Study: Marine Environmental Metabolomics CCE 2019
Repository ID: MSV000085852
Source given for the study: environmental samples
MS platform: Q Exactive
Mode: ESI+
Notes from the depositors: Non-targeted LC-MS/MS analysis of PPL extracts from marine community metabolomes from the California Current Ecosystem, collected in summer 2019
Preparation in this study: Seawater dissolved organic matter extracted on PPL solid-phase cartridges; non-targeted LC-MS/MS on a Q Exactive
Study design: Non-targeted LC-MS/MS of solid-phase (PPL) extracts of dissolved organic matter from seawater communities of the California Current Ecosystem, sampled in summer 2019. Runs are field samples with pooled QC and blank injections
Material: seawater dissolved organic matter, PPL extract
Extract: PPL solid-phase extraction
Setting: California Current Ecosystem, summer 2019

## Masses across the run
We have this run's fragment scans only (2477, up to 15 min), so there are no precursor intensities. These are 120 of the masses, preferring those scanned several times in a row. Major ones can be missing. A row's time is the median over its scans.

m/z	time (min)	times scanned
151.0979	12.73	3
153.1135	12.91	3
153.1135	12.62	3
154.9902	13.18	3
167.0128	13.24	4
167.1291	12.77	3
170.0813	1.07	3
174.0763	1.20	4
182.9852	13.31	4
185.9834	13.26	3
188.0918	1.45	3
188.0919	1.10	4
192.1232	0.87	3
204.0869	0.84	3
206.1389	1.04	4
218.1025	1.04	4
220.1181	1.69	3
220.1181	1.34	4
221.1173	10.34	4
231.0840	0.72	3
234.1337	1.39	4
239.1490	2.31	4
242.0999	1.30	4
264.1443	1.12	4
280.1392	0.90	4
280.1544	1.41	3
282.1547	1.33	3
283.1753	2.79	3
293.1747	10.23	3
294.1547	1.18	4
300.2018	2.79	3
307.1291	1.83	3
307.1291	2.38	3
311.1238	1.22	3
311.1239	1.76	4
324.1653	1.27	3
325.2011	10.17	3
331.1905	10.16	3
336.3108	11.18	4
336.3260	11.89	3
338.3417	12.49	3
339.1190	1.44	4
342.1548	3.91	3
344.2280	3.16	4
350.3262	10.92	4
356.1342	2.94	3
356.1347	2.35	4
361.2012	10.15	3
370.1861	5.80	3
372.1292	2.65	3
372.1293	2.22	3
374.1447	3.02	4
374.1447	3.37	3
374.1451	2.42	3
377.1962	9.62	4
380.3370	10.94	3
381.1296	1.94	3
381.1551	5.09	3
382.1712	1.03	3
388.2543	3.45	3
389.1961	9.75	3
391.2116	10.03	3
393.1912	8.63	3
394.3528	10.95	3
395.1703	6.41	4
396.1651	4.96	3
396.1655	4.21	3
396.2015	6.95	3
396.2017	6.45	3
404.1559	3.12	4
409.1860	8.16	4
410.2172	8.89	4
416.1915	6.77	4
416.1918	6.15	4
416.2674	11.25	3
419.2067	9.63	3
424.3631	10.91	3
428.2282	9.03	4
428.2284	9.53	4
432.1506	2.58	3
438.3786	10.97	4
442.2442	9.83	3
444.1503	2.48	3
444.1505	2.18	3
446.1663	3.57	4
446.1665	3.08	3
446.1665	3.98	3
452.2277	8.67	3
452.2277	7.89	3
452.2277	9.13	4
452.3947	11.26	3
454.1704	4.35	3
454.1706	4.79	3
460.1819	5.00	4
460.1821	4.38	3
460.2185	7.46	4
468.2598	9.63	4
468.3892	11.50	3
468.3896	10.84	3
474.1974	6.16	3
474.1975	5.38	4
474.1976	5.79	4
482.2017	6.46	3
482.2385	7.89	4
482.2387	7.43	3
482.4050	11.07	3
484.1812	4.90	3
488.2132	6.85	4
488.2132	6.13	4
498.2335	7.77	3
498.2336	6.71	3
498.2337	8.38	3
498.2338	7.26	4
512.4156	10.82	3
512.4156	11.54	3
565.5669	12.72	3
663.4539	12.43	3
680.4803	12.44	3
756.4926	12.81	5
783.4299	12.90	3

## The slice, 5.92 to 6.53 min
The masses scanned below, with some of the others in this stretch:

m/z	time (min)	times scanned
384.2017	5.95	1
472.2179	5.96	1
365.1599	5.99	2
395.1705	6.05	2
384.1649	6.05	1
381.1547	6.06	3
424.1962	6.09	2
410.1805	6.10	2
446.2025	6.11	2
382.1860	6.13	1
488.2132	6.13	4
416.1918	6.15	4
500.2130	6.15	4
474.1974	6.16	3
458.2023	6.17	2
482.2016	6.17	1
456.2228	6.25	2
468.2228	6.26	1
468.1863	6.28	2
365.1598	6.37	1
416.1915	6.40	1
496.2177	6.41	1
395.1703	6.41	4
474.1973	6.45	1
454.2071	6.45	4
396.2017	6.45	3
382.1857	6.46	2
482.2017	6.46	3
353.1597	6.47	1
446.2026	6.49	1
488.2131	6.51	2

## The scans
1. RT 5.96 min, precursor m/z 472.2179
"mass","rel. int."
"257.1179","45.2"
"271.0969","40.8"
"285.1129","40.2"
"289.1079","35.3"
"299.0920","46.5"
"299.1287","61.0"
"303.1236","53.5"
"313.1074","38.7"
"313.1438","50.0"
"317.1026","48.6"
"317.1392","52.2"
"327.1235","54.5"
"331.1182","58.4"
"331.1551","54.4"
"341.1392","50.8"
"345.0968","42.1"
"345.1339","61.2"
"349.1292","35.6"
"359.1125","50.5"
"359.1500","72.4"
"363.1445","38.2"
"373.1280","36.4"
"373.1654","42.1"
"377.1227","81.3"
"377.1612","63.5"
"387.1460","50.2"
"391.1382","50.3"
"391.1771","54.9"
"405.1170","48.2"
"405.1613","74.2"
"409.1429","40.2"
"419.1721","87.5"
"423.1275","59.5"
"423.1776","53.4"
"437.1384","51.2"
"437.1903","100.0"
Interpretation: Likely formula C22H30O10 ([M+NH4]+, ion C22H34NO10+).

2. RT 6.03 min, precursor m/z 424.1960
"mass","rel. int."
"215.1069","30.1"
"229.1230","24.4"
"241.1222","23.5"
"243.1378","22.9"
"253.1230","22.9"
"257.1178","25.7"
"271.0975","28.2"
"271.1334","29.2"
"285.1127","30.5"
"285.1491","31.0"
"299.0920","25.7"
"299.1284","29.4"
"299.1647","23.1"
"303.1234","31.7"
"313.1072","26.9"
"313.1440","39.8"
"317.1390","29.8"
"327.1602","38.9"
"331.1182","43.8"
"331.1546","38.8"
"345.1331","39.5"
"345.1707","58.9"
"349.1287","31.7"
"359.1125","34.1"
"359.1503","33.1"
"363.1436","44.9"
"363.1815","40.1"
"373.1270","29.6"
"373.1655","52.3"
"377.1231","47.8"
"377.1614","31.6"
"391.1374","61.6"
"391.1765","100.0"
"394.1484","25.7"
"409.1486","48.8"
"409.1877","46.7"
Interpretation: Likely metal adduct ion.

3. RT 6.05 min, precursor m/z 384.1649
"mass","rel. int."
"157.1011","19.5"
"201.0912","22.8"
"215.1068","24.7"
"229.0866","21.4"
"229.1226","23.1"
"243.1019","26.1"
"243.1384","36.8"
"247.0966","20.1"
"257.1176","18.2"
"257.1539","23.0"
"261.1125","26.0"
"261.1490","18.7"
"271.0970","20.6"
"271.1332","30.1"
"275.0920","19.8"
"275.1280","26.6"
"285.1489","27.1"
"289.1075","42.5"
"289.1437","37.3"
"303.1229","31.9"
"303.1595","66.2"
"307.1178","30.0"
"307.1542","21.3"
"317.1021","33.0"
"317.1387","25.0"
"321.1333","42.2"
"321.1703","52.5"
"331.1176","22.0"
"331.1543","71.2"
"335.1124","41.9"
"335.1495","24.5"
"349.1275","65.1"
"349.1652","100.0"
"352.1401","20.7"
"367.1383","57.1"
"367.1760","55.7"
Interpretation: Composition C18H26NO8+; not identified further.
Peaks: 352.1401 C17H22NO7+ (CH4O lost) | 335.1124 C17H19O7+ | 331.1176 C18H19O6+ (2 H2O + NH3 lost) | 321.1333 C17H21O6+ (CH5NO2 lost) | 317.1021 C17H17O6+ | 307.1542 C17H23O5+ (CH3NO3 lost) | 307.1178 C16H19O6+ (C2H7NO2 lost) | 303.1229 C17H19O5+ | 289.1437 C17H21O4+ (CH5NO4 lost) | 289.1075 C16H17O5+ | 275.1280 C16H19O4+ | 275.0920 C15H15O5+ | 271.1332 C17H19O3+ | 271.0970 C16H15O4+ | 261.1490 C16H21O3+ | 261.1125 C15H17O4+ | 257.1539 C17H21O2+ | 257.1176 C16H17O3+ | 247.0966 C14H15O4+ | 243.1384 C16H19O2+ | 243.1019 C15H15O3+ | 229.1226 C15H17O2+ | 215.1068 C14H15O2+ | 201.0912 C13H13O2+ | 157.1011 C12H13+

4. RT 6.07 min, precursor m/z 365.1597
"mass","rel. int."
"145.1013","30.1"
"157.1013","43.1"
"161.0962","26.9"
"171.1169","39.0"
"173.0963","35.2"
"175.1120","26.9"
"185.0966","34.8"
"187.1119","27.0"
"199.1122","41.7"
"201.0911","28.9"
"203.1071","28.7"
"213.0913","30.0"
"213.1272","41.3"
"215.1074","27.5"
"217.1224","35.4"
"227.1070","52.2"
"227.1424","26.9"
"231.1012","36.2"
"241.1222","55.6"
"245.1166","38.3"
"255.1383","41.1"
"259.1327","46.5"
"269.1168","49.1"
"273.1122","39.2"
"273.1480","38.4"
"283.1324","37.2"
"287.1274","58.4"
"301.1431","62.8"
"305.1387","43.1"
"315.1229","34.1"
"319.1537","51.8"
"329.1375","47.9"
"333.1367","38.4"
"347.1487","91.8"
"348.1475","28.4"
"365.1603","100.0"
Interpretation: Likely formula C19H24O7 ([M+H]+, ion C19H25O7+).
Peaks: 365.1603 precursor | 347.1487 C19H23O6+ (H2O lost) | 315.1229 C18H19O5+ | 305.1387 C17H21O5+ (C2H4O2 lost) | 273.1122 C16H17O4+ (C3H8O3 lost) | 259.1327 C16H19O3+ | 255.1383 C17H19O2+ | 241.1222 C16H17O2+ | 227.1070 C15H15O2+ | 217.1224 C14H17O2+ | 215.1074 C14H15O2+ | 213.1272 C15H17O+ | 213.0913 C14H13O2+ | 203.1071 C13H15O2+ | 201.0911 C13H13O2+ | 199.1122 C14H15O+ | 187.1119 C13H15O+ | 185.0966 C13H13O+ | 175.1120 C12H15O+ | 173.0963 C12H13O+ | 171.1169 C13H15+ | 161.0962 C11H13O+ | 157.1013 C12H13+ | 145.1013 C11H13+

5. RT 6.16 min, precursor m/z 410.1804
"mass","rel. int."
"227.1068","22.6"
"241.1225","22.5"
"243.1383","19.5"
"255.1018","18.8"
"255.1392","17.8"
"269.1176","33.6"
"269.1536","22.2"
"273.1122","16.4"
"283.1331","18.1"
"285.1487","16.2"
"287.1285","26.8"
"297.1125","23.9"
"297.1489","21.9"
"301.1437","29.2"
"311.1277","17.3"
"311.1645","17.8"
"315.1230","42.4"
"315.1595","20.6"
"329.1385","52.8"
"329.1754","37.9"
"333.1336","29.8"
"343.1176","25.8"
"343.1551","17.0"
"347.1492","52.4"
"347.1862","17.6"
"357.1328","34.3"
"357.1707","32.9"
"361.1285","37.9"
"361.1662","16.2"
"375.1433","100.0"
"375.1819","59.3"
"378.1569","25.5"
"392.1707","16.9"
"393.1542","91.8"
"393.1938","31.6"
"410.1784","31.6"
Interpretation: Composition C20H28NO8+; not identified further.
Peaks: 410.1784 precursor | 393.1542 C20H25O8+ (NH3 lost) | 392.1707 C20H26NO7+ (H2O lost) | 378.1569 C19H24NO7+ (CH4O lost) | 361.1285 C19H21O7+ | 347.1492 C19H23O6+ (CH5NO2 lost) | 343.1176 C19H19O6+ | 333.1336 C18H21O6+ (C2H7NO2 lost) | 329.1385 C19H21O5+ | 315.1595 C19H23O4+ (CH5NO4 lost) | 315.1230 C18H19O5+ | 311.1277 C19H19O4+ | 301.1437 C18H21O4+ | 297.1489 C19H21O3+ | 297.1125 C18H17O4+ | 287.1285 C17H19O4+ | 285.1487 C18H21O3+ | 283.1331 C18H19O3+ | 273.1122 C16H17O4+ | 269.1536 C18H21O2+ | 269.1176 C17H17O3+ | 255.1392 C17H19O2+ | 243.1383 C16H19O2+ | 241.1225 C16H17O2+ | 227.1068 C15H15O2+

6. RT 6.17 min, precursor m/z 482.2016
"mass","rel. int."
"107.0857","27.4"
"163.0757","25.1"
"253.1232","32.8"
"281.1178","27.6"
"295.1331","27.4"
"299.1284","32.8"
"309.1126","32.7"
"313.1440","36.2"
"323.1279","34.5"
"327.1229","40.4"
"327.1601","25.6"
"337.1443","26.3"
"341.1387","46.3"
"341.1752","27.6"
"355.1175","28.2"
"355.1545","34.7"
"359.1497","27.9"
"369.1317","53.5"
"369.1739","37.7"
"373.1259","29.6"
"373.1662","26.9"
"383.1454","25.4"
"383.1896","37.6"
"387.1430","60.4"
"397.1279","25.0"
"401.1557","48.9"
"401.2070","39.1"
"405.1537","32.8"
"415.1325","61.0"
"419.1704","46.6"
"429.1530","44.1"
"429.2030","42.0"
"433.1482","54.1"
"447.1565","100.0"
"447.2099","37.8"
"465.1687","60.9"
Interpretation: Composition C23H32NO10+; not identified further.

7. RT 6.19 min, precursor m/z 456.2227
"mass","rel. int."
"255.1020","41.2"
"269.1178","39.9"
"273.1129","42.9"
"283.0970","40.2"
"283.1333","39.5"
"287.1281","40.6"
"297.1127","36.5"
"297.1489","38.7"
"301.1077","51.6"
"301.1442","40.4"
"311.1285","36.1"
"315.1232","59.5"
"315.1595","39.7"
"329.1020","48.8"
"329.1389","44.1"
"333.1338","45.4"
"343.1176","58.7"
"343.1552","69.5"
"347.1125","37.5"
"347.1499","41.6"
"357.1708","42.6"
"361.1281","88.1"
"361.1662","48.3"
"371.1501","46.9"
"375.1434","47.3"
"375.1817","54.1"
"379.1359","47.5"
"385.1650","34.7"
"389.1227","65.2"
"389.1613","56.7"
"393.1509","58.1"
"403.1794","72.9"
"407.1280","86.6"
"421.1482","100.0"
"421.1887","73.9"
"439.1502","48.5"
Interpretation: Likely formula C22H30O9 ([M+NH4]+, ion C22H34NO9+).

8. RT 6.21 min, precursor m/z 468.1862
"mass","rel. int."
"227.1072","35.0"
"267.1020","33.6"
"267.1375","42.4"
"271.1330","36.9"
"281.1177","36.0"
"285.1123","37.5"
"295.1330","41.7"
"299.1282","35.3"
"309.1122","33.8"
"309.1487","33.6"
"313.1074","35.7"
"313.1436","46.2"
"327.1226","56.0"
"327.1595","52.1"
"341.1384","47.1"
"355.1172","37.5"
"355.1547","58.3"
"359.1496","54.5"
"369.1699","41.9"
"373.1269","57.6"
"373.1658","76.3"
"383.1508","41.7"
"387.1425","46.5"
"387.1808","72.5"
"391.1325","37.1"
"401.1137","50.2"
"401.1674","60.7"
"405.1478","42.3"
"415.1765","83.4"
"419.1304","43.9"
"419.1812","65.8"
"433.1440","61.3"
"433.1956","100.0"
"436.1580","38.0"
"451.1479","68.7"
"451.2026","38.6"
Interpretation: Tentative composition C22H30NO10+.

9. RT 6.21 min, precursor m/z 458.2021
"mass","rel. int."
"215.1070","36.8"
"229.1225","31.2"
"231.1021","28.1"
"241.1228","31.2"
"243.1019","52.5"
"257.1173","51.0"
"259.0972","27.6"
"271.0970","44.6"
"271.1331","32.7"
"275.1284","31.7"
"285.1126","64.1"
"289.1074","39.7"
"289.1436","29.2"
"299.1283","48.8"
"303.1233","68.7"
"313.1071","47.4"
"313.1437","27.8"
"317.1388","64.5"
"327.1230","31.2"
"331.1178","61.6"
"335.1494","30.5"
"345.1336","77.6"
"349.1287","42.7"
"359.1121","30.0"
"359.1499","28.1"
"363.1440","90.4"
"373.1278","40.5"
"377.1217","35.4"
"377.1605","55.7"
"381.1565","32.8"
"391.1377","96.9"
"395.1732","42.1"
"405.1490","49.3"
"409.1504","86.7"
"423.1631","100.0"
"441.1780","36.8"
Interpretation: Likely formula C21H28O10 ([M+NH4]+, ion C21H32NO10+).
Peaks: 441.1780 C21H29O10+ (NH3 lost) | 409.1504 C20H25O9+ | 381.1565 C19H25O8+ (C2H7NO2 lost) | 377.1605 C20H25O7+ | 363.1440 C19H23O7+ | 359.1499 C20H23O6+ | 349.1287 C18H21O7+ | 345.1336 C19H21O6+ | 335.1494 C18H23O6+ | 331.1178 C18H19O6+ | 327.1230 C19H19O5+ | 317.1388 C18H21O5+ | 313.1437 C19H21O4+ | 313.1071 C18H17O5+ | 299.1283 C18H19O4+ | 289.1436 C17H21O4+ | 275.1284 C16H19O4+ | 243.1019 C15H15O3+ | 241.1228 C16H17O2+ | 231.1021 C14H15O3+ | 229.1225 C15H17O2+ | 215.1070 C14H15O2+

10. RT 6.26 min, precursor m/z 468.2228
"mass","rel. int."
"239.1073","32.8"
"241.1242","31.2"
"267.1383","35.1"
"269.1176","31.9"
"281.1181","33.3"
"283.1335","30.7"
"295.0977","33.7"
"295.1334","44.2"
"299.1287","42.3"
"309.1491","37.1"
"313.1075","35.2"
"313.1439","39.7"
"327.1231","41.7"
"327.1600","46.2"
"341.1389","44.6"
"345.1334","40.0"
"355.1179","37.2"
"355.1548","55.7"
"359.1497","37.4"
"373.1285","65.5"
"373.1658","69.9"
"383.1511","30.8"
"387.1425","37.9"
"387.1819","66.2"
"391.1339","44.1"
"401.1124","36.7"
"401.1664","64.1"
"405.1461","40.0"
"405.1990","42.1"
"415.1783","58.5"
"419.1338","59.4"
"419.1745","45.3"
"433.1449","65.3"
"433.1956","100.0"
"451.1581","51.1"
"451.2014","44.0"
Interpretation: Likely formula C23H30O9 ([M+NH4]+, ion C23H34NO9+).

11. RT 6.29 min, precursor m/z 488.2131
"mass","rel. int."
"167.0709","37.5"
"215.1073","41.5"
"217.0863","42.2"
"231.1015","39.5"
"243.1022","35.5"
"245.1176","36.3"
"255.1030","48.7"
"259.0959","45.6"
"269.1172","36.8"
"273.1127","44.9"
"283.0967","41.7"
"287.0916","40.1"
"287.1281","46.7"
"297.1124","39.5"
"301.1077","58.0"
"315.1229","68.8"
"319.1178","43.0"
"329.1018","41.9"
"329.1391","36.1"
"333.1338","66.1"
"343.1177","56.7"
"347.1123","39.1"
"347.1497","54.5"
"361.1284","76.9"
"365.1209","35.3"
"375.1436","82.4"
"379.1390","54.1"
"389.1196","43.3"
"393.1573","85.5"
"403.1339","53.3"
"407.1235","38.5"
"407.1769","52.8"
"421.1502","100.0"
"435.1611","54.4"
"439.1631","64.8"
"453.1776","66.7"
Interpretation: Likely formula C22H30O11 ([M+NH4]+, ion C22H34NO11+).
Peaks: 453.1776 C22H29O10+ (H2O + NH3 lost) | 439.1631 C21H27O10+ | 421.1502 C21H25O9+ | 393.1573 C20H25O8+ | 379.1390 C19H23O8+ | 375.1436 C20H23O7+ | 361.1284 C19H21O7+ | 347.1497 C19H23O6+ | 343.1177 C19H19O6+ | 329.1391 C19H21O5+ | 255.1030 C16H15O3+ | 245.1176 C15H17O3+ | 243.1022 C15H15O3+ | 231.1015 C14H15O3+ | 217.0863 C13H13O3+ | 215.1073 C14H15O2+ | 167.0709 C9H11O3+

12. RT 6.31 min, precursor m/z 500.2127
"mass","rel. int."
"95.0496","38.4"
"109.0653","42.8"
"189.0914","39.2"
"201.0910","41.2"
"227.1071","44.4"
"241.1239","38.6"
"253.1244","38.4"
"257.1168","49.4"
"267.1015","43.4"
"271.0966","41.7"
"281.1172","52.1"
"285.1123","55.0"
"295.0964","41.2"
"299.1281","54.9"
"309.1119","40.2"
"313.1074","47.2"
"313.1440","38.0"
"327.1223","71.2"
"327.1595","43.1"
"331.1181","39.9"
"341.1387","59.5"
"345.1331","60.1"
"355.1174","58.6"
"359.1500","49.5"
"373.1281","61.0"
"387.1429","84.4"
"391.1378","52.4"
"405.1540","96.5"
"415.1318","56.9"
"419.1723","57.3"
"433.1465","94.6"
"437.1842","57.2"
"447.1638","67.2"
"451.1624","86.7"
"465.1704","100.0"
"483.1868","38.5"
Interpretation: Likely formula C23H30O11 ([M+NH4]+, ion C23H34NO11+).

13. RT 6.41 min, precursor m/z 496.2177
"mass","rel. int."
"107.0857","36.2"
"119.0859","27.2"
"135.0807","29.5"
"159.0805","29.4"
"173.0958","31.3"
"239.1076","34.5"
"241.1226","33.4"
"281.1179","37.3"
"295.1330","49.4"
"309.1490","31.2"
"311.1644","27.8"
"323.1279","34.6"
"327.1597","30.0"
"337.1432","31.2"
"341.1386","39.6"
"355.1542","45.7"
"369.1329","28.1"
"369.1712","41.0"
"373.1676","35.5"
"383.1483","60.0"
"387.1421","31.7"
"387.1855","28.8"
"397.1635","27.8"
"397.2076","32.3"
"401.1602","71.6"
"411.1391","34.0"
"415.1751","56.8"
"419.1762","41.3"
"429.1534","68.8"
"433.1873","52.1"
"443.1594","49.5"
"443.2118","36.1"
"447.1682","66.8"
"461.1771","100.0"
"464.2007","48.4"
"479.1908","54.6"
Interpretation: Composition C24H34NO10+; not identified further. This scan alone may not settle the call.

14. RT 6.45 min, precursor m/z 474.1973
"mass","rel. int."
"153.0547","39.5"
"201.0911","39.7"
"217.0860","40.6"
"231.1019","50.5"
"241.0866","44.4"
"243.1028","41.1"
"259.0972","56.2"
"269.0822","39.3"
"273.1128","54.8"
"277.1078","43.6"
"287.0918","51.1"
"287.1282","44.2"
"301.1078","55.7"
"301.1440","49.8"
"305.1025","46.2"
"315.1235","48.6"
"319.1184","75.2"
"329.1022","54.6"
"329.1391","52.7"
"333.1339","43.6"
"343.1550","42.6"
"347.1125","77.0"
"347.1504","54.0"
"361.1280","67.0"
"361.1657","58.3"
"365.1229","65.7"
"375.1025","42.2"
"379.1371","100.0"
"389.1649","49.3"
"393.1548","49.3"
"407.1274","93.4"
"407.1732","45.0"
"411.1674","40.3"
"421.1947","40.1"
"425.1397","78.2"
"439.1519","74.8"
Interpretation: Composition C21H32NO11+; not identified further.
Peaks: 421.1947 C18H31NO10+• | 411.1674 C20H27O9+ (CH5NO2 lost) | 393.1548 C20H25O8+ | 365.1229 C18H21O8+ | 361.1657 C20H25O6+ | 361.1280 C19H21O7+ | 347.1504 C19H23O6+ | 347.1125 C18H19O7+ | 343.1550 C20H23O5+ | 333.1339 C18H21O6+ | 329.1391 C19H21O5+ | 329.1022 C18H17O6+ | 315.1235 C18H19O5+ | 301.1440 C18H21O4+ | 277.1078 C15H17O5+ | 259.0972 C15H15O4+ | 243.1028 C15H15O3+ | 241.0866 C15H13O3+ | 231.1019 C14H15O3+ | 217.0860 C13H13O3+ | 201.0911 C13H13O2+ | 153.0547 C8H9O3+

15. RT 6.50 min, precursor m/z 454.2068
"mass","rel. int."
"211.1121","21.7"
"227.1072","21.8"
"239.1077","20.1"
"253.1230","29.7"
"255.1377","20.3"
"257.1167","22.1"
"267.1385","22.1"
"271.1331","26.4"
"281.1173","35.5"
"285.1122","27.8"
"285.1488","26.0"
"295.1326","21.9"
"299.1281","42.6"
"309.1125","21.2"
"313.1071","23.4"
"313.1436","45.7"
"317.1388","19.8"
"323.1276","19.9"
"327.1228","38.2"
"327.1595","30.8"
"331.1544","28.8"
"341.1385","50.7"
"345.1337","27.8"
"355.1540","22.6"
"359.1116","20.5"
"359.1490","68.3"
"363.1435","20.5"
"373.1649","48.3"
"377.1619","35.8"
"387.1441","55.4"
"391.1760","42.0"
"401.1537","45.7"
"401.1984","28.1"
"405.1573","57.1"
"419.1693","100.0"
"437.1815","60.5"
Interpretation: Likely formula C22H28O9 ([M+NH4]+, ion C22H32NO9+).
Peaks: 437.1815 C22H29O9+ (NH3 lost) | 405.1573 C21H25O8+ | 391.1760 C21H27O7+ (CH5NO2 lost) | 387.1441 C21H23O7+ | 377.1619 C20H25O7+ (C2H7NO2 lost) | 373.1649 C21H25O6+ | 359.1490 C20H23O6+ | 355.1540 C21H23O5+ | 345.1337 C19H21O6+ | 341.1385 C20H21O5+ | 331.1544 C19H23O5+ | 327.1595 C20H23O4+ | 327.1228 C19H19O5+ | 323.1276 C20H19O4+ | 317.1388 C18H21O5+ | 313.1436 C19H21O4+ | 309.1125 C19H17O4+ | 285.1488 C18H21O3+ | 271.1331 C17H19O3+ | 239.1077 C16H15O2+ | 227.1072 C15H15O2+ | 211.1121 C15H15O+

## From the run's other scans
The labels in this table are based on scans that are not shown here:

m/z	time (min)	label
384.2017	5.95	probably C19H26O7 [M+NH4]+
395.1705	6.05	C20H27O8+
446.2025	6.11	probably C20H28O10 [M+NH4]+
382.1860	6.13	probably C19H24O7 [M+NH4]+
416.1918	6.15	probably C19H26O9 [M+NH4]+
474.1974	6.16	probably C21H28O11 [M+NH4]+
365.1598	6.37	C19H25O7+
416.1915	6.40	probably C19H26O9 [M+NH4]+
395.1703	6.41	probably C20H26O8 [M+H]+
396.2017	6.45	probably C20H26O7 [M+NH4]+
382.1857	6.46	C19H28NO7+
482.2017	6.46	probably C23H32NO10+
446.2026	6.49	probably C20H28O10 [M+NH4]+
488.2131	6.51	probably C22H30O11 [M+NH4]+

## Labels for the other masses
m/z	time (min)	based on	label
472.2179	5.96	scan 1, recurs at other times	probably C22H30O10 [M+NH4]+ (perhaps background, or a peak's tail)
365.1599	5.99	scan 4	probably C19H24O7 [M+H]+
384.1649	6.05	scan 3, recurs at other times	C18H26NO8+ (perhaps background, or a peak's tail)
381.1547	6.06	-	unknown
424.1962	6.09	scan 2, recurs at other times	probably a metal adduct ion (perhaps background, or a peak's tail)
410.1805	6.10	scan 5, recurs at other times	C20H28NO8+ (perhaps background, or a peak's tail)
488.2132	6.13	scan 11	probably C22H30O11 [M+NH4]+
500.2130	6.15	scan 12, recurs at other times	probably C23H30O11 [M+NH4]+ (perhaps background, or a peak's tail)
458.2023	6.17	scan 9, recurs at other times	probably C21H28O10 [M+NH4]+ (perhaps background, or a peak's tail)
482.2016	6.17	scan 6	probably C23H32NO10+
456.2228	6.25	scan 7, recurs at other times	probably C22H30O9 [M+NH4]+ (perhaps background, or a peak's tail)
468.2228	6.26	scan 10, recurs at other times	probably C23H30O9 [M+NH4]+ (perhaps background, or a peak's tail)
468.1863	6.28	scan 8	tentatively C22H30NO10+
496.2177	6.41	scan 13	probably C24H34NO10+
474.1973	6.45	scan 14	C21H32NO11+
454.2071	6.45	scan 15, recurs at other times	probably C22H28O9 [M+NH4]+ (perhaps background, or a peak's tail)
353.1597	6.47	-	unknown